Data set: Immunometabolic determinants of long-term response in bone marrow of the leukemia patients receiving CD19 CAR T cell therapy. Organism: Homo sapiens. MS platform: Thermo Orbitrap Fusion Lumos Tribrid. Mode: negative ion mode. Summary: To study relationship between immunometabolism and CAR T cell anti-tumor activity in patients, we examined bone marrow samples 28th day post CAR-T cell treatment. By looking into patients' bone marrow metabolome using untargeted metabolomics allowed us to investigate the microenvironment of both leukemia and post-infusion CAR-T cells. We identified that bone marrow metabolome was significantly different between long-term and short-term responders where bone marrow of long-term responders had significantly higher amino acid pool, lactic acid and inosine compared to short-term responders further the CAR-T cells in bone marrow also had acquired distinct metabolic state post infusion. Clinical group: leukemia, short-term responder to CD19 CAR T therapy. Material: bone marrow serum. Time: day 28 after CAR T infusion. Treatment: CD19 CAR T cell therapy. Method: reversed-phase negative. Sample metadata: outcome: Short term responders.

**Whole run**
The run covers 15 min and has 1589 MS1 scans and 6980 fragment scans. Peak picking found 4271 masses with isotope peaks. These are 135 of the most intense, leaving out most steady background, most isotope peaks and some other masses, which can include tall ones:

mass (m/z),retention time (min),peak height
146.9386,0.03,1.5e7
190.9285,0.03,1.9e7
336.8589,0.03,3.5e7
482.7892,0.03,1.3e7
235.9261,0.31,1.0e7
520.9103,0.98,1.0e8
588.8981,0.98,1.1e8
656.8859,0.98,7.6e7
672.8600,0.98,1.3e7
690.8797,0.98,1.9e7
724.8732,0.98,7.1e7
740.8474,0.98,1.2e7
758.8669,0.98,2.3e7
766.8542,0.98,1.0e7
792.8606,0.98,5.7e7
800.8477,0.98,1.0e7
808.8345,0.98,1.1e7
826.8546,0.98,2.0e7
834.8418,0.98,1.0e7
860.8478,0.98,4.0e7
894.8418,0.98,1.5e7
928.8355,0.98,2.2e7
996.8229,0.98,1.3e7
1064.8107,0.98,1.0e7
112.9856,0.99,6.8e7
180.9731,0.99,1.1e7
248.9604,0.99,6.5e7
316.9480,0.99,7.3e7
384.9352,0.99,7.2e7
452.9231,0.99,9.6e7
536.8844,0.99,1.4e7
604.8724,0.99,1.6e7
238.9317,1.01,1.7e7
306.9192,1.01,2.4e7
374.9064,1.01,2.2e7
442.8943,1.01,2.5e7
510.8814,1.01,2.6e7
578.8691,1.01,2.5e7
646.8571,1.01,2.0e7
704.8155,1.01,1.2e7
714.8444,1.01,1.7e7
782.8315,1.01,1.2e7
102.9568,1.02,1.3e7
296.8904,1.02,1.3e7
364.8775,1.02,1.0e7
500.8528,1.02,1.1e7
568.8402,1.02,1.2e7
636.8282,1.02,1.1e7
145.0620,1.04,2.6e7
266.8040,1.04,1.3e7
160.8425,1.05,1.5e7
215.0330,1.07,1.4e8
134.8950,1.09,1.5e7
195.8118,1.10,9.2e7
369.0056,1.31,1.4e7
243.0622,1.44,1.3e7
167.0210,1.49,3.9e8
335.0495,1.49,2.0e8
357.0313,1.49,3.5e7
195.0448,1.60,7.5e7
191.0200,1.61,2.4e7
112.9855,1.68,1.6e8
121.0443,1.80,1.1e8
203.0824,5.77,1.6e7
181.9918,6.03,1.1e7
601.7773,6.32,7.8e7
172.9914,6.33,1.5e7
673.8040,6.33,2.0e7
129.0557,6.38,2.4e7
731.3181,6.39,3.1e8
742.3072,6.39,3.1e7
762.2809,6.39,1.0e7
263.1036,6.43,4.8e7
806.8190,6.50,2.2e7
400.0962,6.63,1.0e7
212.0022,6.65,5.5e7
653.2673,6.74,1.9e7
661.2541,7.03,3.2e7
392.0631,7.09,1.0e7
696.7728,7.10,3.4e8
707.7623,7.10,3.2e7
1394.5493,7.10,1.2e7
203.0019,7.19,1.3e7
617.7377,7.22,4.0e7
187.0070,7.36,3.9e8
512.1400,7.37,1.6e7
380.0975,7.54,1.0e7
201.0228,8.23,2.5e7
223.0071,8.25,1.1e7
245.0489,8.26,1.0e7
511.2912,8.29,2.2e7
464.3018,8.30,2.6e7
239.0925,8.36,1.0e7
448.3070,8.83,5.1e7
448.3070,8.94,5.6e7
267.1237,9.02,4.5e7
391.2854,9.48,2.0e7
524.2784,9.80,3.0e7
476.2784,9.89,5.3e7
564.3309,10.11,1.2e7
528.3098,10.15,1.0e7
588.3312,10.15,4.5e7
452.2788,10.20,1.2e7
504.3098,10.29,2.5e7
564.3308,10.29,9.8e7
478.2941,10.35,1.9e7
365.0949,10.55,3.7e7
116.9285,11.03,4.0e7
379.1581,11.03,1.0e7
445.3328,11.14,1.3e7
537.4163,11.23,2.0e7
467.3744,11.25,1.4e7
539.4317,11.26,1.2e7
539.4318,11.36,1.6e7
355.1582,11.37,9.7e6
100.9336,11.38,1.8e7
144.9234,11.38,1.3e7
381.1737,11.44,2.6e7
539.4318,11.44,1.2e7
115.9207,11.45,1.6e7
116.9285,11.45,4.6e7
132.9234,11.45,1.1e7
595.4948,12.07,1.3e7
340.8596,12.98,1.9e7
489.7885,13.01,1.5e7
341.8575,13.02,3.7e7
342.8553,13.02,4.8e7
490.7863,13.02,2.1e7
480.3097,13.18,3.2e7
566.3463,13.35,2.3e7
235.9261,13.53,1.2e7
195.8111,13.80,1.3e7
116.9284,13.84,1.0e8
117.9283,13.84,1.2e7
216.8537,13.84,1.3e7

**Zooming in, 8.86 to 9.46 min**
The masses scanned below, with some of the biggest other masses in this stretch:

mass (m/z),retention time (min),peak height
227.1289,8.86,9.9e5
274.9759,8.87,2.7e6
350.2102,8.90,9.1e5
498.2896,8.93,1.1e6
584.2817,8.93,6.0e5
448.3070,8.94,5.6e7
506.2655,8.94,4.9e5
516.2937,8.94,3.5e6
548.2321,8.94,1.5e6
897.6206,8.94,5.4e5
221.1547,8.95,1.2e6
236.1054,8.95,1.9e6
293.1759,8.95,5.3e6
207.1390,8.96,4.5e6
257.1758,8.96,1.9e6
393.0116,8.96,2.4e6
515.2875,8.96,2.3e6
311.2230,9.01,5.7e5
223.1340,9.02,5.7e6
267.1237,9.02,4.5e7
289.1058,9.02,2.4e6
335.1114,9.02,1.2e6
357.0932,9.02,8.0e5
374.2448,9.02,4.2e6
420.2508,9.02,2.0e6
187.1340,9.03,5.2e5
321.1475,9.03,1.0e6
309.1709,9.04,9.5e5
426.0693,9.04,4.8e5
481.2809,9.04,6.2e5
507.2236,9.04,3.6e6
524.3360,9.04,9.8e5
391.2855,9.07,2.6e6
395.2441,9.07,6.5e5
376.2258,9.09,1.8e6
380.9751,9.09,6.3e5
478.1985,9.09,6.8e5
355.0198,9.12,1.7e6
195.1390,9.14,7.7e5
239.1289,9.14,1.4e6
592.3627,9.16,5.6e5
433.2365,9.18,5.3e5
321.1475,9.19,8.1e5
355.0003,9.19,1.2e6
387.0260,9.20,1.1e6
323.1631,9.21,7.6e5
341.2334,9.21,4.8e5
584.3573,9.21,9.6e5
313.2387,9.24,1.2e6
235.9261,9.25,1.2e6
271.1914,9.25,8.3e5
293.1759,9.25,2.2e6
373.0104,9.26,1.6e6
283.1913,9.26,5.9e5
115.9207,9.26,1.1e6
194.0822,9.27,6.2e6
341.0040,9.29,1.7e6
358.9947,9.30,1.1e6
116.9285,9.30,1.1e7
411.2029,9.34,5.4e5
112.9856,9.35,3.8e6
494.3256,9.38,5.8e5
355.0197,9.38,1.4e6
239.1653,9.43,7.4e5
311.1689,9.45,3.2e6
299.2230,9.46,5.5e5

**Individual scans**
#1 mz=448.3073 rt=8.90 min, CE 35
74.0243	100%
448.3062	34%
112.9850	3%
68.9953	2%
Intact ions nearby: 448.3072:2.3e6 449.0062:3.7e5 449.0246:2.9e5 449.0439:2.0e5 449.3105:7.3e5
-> Ion formula C26H42NO5-; adduct and structure open. Class: Steroids and steroid derivatives.
Fragment ions:
m/z 448.3062 C26H42NO5- precursor
m/z 74.0243 C2H4NO2-

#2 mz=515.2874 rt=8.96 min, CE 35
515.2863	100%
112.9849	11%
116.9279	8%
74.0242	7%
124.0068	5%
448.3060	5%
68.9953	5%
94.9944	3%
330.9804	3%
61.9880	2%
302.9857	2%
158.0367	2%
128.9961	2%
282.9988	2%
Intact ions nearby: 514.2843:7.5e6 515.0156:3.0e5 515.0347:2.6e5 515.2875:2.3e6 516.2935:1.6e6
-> Unassigned.

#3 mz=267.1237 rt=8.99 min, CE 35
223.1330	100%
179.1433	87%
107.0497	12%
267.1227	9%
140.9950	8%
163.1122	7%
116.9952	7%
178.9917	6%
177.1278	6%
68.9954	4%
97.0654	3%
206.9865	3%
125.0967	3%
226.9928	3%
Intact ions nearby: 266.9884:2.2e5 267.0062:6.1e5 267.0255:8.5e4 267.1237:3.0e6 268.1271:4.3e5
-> Likely formula C14H20O5 ([M-H]-, ion C14H19O5-). Class: Fatty Acyls.
Fragment ions:
m/z 267.1227 C14H19O5- precursor
m/z 223.1330 C13H19O3-
m/z 179.1433 C12H19O-
m/z 177.1278 C12H17O-
m/z 163.1122 C11H15O-
m/z 107.0497 C7H7O-
Ranked candidates for C14H20O5 [M-H]-:
CCCCCc1oc(CCC(=O)O)c(C(=O)O)c1C 0.39
2-(2-carboxyethyl)-4,5-dipropylfuran-3-carboxylic acid, CCCc1oc(CCC(=O)O)c(C(=O)O)c1CCC 0.05
something else 0.56

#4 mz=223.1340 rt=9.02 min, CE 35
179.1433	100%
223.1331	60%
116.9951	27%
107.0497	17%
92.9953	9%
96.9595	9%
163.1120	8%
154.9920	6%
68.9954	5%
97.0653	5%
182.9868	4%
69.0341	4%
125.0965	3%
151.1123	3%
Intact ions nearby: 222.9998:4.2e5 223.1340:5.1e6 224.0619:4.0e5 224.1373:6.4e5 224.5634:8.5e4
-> Likely formula C13H20O3 ([M-H]-, ion C13H19O3-).
Fragment ions:
m/z 223.1331 C13H19O3- precursor
m/z 179.1433 C12H19O-
m/z 163.1120 C11H15O-
m/z 107.0497 C7H7O-
m/z 97.0653 C6H9O-
m/z 69.0341 C4H5O-

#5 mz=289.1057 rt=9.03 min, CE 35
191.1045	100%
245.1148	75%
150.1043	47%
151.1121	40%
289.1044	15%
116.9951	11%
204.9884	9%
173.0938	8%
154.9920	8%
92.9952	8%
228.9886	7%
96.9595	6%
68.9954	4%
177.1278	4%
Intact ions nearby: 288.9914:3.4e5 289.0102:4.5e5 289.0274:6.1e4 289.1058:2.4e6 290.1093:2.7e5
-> Elutes with scan 3, and together they fit one molecule, C14H20O5, as [M-H]- there and [M+Na-2H]- here. The ion is then C14H18NaO5-.
Fragment ions:
m/z 289.1044 C14H18NaO5- precursor
m/z 245.1148 C13H18NaO3-
m/z 191.1045 C10H16NaO2-
m/z 173.0938 C10H14NaO-
m/z 151.1121 C10H15O-
m/z 150.1043 C10H14O-•
m/z 92.9952 C3H2NaO2-
m/z 68.9954 CH2NaO2-

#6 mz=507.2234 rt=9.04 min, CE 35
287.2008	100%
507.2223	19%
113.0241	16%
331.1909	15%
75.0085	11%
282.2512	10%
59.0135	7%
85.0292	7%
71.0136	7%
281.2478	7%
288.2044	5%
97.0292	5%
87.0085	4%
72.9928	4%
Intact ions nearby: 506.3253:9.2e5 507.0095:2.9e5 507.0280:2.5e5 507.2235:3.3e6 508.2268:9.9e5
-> Likely formula C26H36O10 ([M-H]-, ion C26H35O10-).
Fragment ions:
m/z 507.2223 C26H35O10- precursor
m/z 287.2008 C19H27O2-
m/z 113.0241 C5H5O3-
m/z 97.0292 C5H5O2-
m/z 87.0085 C3H3O3-
m/z 85.0292 C4H5O2-
m/z 75.0085 C2H3O3-
m/z 71.0136 C3H3O2-
m/z 59.0135 C2H3O2-

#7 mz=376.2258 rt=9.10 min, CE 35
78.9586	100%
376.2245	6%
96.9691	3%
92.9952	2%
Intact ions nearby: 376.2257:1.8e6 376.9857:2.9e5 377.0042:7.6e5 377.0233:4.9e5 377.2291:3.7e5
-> Likely formula C18H36NO5P ([M-H]-, ion C18H35NO5P-). Class: Organic phosphoric acids and derivatives.
Fragment ions:
m/z 376.2245 C18H35NO5P- precursor
m/z 78.9586 O3P-

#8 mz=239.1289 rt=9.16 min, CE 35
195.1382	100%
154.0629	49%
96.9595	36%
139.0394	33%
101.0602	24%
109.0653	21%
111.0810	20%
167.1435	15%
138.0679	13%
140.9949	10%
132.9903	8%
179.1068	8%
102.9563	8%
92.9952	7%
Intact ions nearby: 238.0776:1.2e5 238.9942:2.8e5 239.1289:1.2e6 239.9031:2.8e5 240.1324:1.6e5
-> Likely formula C13H20O4 ([M-H]-, ion C13H19O4-).
Fragment ions:
m/z 195.1382 C12H19O2-
m/z 179.1068 C11H15O2-
m/z 167.1435 C11H19O-
m/z 154.0629 C8H10O3-•
m/z 139.0394 C7H7O3-
m/z 138.0679 C8H10O2-•
m/z 111.0810 C7H11O-
m/z 109.0653 C7H9O-
m/z 101.0602 C5H9O2-

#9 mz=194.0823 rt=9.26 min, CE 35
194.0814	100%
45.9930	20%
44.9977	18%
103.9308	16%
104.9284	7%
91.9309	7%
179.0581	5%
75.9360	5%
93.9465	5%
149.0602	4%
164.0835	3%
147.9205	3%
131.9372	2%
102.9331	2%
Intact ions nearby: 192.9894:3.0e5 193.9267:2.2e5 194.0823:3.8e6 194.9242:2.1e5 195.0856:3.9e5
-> Likely formula C10H13NO3 ([M-H]-, ion C10H12NO3-).
Fragment ions:
m/z 194.0814 C10H12NO3- precursor
m/z 179.0581 C9H9NO3-•
m/z 149.0602 C9H9O2-
m/z 44.9977 CHO2-

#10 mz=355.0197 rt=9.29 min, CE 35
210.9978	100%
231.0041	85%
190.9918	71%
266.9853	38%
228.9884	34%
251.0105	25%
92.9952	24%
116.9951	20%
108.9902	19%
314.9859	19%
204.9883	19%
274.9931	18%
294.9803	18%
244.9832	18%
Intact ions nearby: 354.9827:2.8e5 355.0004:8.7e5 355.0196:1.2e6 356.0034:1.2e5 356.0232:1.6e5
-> Unassigned. The spectrum may be mixed.

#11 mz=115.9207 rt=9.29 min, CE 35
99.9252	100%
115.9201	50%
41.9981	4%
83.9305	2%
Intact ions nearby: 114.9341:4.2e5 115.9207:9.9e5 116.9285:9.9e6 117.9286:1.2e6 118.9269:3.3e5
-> Likely inorganic or metal-containing ion. A better scan would help confirm this.

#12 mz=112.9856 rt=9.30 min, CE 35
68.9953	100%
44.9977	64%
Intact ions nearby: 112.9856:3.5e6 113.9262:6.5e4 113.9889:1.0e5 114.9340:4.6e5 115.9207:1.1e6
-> [M-H]- of C2HF3O2, probably Trifluoroacetic acid, O=C(O)C(F)(F)F. Class: Carboxylic acids and derivatives.
Fragment ions:
m/z 68.9953 CF3-
Ranked candidates for C2HF3O2 [M-H]-:
Trifluoroacetic acid, O=C(O)C(F)(F)F 0.81
something else 0.19

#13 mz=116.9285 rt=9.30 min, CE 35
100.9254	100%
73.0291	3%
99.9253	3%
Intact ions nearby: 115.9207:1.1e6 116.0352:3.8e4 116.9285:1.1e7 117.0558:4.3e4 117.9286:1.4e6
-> Likely inorganic or metal-containing ion.

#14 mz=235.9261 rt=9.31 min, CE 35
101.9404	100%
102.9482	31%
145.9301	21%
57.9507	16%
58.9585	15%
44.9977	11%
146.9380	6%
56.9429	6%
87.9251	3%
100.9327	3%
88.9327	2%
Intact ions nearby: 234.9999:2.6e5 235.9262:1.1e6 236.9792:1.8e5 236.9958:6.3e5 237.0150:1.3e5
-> Likely inorganic or metal-containing ion.

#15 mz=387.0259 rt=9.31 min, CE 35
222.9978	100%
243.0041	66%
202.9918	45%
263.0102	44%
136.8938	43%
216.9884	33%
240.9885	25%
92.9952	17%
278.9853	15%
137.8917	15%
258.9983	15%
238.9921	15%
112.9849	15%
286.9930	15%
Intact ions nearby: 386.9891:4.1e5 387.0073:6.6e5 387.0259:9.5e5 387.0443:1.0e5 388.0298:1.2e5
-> Unassigned. The spectrum may be mixed.

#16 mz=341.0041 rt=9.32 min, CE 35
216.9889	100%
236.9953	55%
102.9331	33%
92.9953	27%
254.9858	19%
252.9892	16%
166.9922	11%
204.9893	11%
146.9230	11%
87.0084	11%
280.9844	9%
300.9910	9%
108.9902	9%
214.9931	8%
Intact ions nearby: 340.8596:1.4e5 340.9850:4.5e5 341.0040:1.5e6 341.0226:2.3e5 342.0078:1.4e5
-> Unassigned.

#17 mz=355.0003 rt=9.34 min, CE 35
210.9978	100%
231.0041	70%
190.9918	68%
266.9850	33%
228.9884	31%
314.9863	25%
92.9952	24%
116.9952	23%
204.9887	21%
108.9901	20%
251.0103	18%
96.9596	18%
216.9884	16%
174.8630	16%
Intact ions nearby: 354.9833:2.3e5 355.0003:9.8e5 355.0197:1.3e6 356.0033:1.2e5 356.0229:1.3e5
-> No annotation. The spectrum may be mixed.

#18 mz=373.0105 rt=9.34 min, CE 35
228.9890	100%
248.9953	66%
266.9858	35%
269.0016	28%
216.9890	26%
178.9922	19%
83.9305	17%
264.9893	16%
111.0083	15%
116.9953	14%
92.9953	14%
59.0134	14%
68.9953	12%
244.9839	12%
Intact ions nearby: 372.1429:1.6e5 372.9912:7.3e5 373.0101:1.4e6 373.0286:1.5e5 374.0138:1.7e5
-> Not annotated.

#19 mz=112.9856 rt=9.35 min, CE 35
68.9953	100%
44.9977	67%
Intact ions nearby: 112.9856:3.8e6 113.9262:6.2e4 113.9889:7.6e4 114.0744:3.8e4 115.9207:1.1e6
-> [M-H]- of C2HF3O2, probably Trifluoroacetic acid, O=C(O)C(F)(F)F. Class: Carboxylic acids and derivatives.
Fragment ions:
m/z 68.9953 CF3-
Ranked candidates for C2HF3O2 [M-H]-:
Trifluoroacetic acid, O=C(O)C(F)(F)F 0.81
something else 0.19

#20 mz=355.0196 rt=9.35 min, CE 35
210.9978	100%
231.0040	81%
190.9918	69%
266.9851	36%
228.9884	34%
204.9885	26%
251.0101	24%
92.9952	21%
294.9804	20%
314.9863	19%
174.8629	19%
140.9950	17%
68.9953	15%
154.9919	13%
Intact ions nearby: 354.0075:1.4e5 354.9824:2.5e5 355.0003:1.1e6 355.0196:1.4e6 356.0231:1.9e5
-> Unassigned. The spectrum may be mixed.

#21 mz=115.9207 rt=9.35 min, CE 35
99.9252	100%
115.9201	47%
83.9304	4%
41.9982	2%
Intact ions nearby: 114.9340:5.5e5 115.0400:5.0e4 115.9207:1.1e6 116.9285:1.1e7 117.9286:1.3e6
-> Likely inorganic or metal-containing ion. A better scan would help confirm this.

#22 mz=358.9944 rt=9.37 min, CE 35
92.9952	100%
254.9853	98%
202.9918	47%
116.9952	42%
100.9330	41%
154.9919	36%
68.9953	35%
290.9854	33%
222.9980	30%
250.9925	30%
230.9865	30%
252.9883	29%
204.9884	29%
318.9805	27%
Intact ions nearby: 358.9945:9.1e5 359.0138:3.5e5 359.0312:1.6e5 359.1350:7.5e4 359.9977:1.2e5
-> Likely metal adduct ion.

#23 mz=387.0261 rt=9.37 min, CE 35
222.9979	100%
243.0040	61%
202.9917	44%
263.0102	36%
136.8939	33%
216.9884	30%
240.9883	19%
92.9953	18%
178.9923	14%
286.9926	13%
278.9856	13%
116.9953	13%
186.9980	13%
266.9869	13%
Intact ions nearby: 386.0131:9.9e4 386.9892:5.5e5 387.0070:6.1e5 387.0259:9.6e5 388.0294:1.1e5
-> Unknown. The spectrum may be mixed.

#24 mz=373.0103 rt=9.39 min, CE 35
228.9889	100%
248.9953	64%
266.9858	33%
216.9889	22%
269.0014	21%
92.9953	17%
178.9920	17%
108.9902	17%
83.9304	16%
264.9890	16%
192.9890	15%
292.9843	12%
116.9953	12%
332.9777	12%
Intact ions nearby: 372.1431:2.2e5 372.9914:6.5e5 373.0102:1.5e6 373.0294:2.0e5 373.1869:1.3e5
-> No annotation.

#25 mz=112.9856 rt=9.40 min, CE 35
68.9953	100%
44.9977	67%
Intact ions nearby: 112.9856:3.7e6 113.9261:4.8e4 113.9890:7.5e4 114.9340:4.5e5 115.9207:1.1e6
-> [M-H]- of C2HF3O2, probably Trifluoroacetic acid, O=C(O)C(F)(F)F. Class: Carboxylic acids and derivatives.
Fragment ions:
m/z 68.9953 CF3-
Ranked candidates for C2HF3O2 [M-H]-:
Trifluoroacetic acid, O=C(O)C(F)(F)F 0.81
something else 0.19

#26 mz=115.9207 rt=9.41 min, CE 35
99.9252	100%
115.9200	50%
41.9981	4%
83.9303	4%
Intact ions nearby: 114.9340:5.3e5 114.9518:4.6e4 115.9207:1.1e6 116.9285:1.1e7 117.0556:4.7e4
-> Likely inorganic or metal-containing ion. A better scan would help confirm this.

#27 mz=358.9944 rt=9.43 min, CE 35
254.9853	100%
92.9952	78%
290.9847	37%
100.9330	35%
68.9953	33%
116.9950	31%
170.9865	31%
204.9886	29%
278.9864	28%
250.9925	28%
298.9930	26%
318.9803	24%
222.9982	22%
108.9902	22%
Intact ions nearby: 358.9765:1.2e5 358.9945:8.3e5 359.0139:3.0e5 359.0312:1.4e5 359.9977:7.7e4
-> Likely metal adduct ion.

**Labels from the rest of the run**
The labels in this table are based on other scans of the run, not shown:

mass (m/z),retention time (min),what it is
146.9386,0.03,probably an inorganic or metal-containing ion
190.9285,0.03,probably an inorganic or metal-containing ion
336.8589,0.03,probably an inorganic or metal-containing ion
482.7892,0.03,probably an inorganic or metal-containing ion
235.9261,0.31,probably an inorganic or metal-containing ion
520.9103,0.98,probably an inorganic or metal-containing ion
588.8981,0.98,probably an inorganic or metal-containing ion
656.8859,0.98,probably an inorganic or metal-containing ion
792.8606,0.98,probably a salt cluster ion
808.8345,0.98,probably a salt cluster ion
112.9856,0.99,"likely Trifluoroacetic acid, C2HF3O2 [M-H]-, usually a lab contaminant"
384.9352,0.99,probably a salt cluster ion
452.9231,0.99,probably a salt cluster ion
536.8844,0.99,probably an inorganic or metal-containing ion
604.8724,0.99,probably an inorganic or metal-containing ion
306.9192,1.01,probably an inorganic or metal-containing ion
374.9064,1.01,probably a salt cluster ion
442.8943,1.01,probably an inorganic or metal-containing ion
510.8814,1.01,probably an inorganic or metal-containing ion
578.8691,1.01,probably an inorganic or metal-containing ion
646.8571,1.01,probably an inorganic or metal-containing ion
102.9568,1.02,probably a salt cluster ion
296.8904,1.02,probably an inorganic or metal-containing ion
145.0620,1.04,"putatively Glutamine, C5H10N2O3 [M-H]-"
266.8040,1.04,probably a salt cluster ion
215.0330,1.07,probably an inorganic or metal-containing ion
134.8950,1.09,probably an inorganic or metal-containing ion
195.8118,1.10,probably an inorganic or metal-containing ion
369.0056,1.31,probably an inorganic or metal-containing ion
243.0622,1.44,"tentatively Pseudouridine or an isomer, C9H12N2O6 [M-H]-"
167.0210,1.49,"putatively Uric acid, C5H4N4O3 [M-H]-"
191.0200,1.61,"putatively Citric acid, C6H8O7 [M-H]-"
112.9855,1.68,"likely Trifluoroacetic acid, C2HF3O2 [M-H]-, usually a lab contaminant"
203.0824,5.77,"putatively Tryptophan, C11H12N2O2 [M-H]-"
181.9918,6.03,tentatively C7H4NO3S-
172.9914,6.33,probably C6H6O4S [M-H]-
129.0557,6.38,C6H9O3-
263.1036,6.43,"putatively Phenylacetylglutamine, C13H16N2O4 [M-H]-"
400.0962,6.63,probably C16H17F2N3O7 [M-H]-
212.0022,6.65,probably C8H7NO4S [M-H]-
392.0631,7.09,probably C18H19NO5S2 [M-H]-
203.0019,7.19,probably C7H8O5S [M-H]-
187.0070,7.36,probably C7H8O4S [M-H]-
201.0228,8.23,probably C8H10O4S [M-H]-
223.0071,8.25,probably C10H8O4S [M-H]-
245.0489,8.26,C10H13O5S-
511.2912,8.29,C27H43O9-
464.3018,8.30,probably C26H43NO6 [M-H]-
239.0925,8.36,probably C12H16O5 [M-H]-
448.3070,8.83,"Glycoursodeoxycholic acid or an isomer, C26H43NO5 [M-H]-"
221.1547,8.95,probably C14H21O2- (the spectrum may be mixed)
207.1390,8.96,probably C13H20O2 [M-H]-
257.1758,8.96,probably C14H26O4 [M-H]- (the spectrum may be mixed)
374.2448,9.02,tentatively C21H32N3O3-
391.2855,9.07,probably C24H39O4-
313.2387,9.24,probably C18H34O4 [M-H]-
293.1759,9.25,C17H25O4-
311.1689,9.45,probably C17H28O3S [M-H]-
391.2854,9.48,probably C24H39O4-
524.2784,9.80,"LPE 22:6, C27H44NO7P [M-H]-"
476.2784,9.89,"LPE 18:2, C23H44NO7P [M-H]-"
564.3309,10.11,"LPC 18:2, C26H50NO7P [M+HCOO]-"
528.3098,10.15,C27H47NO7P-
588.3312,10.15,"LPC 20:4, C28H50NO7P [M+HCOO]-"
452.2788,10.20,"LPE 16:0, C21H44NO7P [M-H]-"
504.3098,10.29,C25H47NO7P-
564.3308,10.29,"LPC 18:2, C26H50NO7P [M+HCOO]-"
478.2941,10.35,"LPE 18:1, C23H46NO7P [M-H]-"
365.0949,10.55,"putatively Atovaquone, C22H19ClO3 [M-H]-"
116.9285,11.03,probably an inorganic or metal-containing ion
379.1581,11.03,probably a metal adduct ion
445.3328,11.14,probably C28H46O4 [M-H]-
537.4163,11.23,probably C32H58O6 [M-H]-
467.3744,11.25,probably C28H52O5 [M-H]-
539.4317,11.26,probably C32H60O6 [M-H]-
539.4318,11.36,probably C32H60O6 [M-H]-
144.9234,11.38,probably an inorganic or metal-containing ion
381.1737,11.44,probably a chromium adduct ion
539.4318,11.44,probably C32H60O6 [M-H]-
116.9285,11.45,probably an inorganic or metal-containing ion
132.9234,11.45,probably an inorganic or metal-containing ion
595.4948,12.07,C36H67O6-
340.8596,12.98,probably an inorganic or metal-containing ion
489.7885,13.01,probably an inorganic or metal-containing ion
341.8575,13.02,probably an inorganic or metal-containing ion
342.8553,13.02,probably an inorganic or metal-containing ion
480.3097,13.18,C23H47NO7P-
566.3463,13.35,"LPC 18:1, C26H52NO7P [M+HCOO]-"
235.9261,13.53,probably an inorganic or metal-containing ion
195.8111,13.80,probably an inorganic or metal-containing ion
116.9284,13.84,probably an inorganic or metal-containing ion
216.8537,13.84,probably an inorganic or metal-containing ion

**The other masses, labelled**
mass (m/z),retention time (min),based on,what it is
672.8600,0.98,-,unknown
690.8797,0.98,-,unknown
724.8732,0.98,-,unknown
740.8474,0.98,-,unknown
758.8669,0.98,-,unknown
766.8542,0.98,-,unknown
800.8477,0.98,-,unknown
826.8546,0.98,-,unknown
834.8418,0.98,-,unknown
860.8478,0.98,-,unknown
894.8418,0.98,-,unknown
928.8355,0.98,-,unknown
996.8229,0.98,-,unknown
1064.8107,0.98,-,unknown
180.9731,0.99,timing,"probably [M-H+HCOONa]- of the molecule that gives 112.9856 (likely Trifluoroacetic acid), usually a lab contaminant"
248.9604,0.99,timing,"probably [2M+Na-2H]- of the molecule that gives 112.9856 (likely Trifluoroacetic acid), usually a lab contaminant"
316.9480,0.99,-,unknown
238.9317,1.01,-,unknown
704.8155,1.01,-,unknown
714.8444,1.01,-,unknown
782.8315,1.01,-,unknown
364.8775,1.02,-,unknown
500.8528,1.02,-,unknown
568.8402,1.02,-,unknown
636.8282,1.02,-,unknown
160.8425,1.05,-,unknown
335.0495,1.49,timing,probably [2M-H]- of the molecule that gives 167.0210 (putatively Uric acid)
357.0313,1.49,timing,probably [2M+Na-2H]- of the molecule that gives 167.0210 (putatively Uric acid)
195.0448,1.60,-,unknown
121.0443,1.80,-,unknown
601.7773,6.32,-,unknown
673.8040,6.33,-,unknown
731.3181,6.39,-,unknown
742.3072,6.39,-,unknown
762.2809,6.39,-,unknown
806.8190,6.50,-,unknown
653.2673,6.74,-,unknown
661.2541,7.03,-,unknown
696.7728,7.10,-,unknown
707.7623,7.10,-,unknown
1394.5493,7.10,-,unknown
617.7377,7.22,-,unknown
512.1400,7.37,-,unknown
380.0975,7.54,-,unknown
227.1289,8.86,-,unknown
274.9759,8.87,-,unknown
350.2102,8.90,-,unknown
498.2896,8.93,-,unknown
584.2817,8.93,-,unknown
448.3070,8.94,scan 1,"C26H42NO5-, which with 516.2937 and 897.6206 fits [M-H]- of C26H43NO5"
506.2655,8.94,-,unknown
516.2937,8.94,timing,probably [M-H+HCOONa]- of the molecule that gives 448.3070 (C26H43NO5)
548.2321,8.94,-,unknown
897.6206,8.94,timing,probably [2M-H]- of the molecule that gives 448.3070 (C26H43NO5)
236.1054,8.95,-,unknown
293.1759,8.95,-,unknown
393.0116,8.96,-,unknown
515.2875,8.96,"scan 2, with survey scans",probably an isotope peak of 514.2843
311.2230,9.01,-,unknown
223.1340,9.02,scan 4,probably C13H20O3 [M-H]-
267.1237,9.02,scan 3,probably C14H20O5 [M-H]-
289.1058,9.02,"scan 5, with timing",probably [M+Na-2H]- of the molecule that gives 267.1237 (C14H20O5)
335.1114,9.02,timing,probably [M-H+HCOONa]- of the molecule that gives 267.1237 (C14H20O5)
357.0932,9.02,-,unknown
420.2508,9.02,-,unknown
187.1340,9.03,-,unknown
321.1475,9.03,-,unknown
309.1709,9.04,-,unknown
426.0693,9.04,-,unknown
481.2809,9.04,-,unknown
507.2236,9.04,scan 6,probably C26H36O10 [M-H]-
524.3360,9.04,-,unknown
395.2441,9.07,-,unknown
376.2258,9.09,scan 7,probably C18H36NO5P [M-H]-
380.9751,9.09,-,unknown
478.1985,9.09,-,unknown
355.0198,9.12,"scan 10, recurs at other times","unknown (perhaps background, or a peak's tail)"
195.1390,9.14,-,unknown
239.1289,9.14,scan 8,probably C13H20O4 [M-H]-
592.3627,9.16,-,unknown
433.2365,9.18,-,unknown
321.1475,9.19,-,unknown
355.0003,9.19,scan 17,unknown
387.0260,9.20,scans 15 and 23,unknown
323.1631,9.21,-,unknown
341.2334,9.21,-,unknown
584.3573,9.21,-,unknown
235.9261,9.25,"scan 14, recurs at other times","probably an inorganic or metal-containing ion (perhaps background, or a peak's tail)"
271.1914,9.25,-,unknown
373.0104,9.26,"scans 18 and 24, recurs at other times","unknown (perhaps background, or a peak's tail)"
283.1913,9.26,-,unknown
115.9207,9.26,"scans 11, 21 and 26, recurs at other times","probably an inorganic or metal-containing ion (perhaps background, or a peak's tail)"
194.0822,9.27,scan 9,probably C10H13NO3 [M-H]-
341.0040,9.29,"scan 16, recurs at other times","unknown (perhaps background, or a peak's tail)"
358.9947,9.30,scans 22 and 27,probably a metal adduct ion
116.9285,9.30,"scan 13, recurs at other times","probably an inorganic or metal-containing ion (perhaps background, or a peak's tail)"
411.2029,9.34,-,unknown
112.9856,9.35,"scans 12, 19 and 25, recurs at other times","likely Trifluoroacetic acid, C2HF3O2 [M-H]-, usually a lab contaminant (perhaps background, or a peak's tail)"
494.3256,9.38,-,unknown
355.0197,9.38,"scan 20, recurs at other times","unknown (perhaps background, or a peak's tail)"
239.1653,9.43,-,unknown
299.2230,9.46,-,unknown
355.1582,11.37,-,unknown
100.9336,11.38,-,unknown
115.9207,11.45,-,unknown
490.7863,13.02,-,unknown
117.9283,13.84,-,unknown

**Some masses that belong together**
- At 0.99 min, 3 masses probably come from one molecule, likely Trifluoroacetic acid (C2HF3O2), usually a lab contaminant: 112.9856 [M-H]-, 180.9731 [M-H+HCOONa]- and 248.9604 [2M+Na-2H]-.
- At 1.49 min, 3 masses probably come from one molecule, putatively Uric acid (C5H4N4O3): 167.0210 [M-H]-, 335.0495 [2M-H]- and 357.0313 [2M+Na-2H]-.
- At 8.94 min, 3 masses probably come from one molecule, C26H43NO5: 448.3070 [M-H]-, 516.2937 [M-H+HCOONa]- and 897.6206 [2M-H]-.
- At 9.02 min, 3 masses probably come from one molecule, C14H20O5: 267.1237 [M-H]-, 289.1058 [M+Na-2H]- and 335.1114 [M-H+HCOONa]-.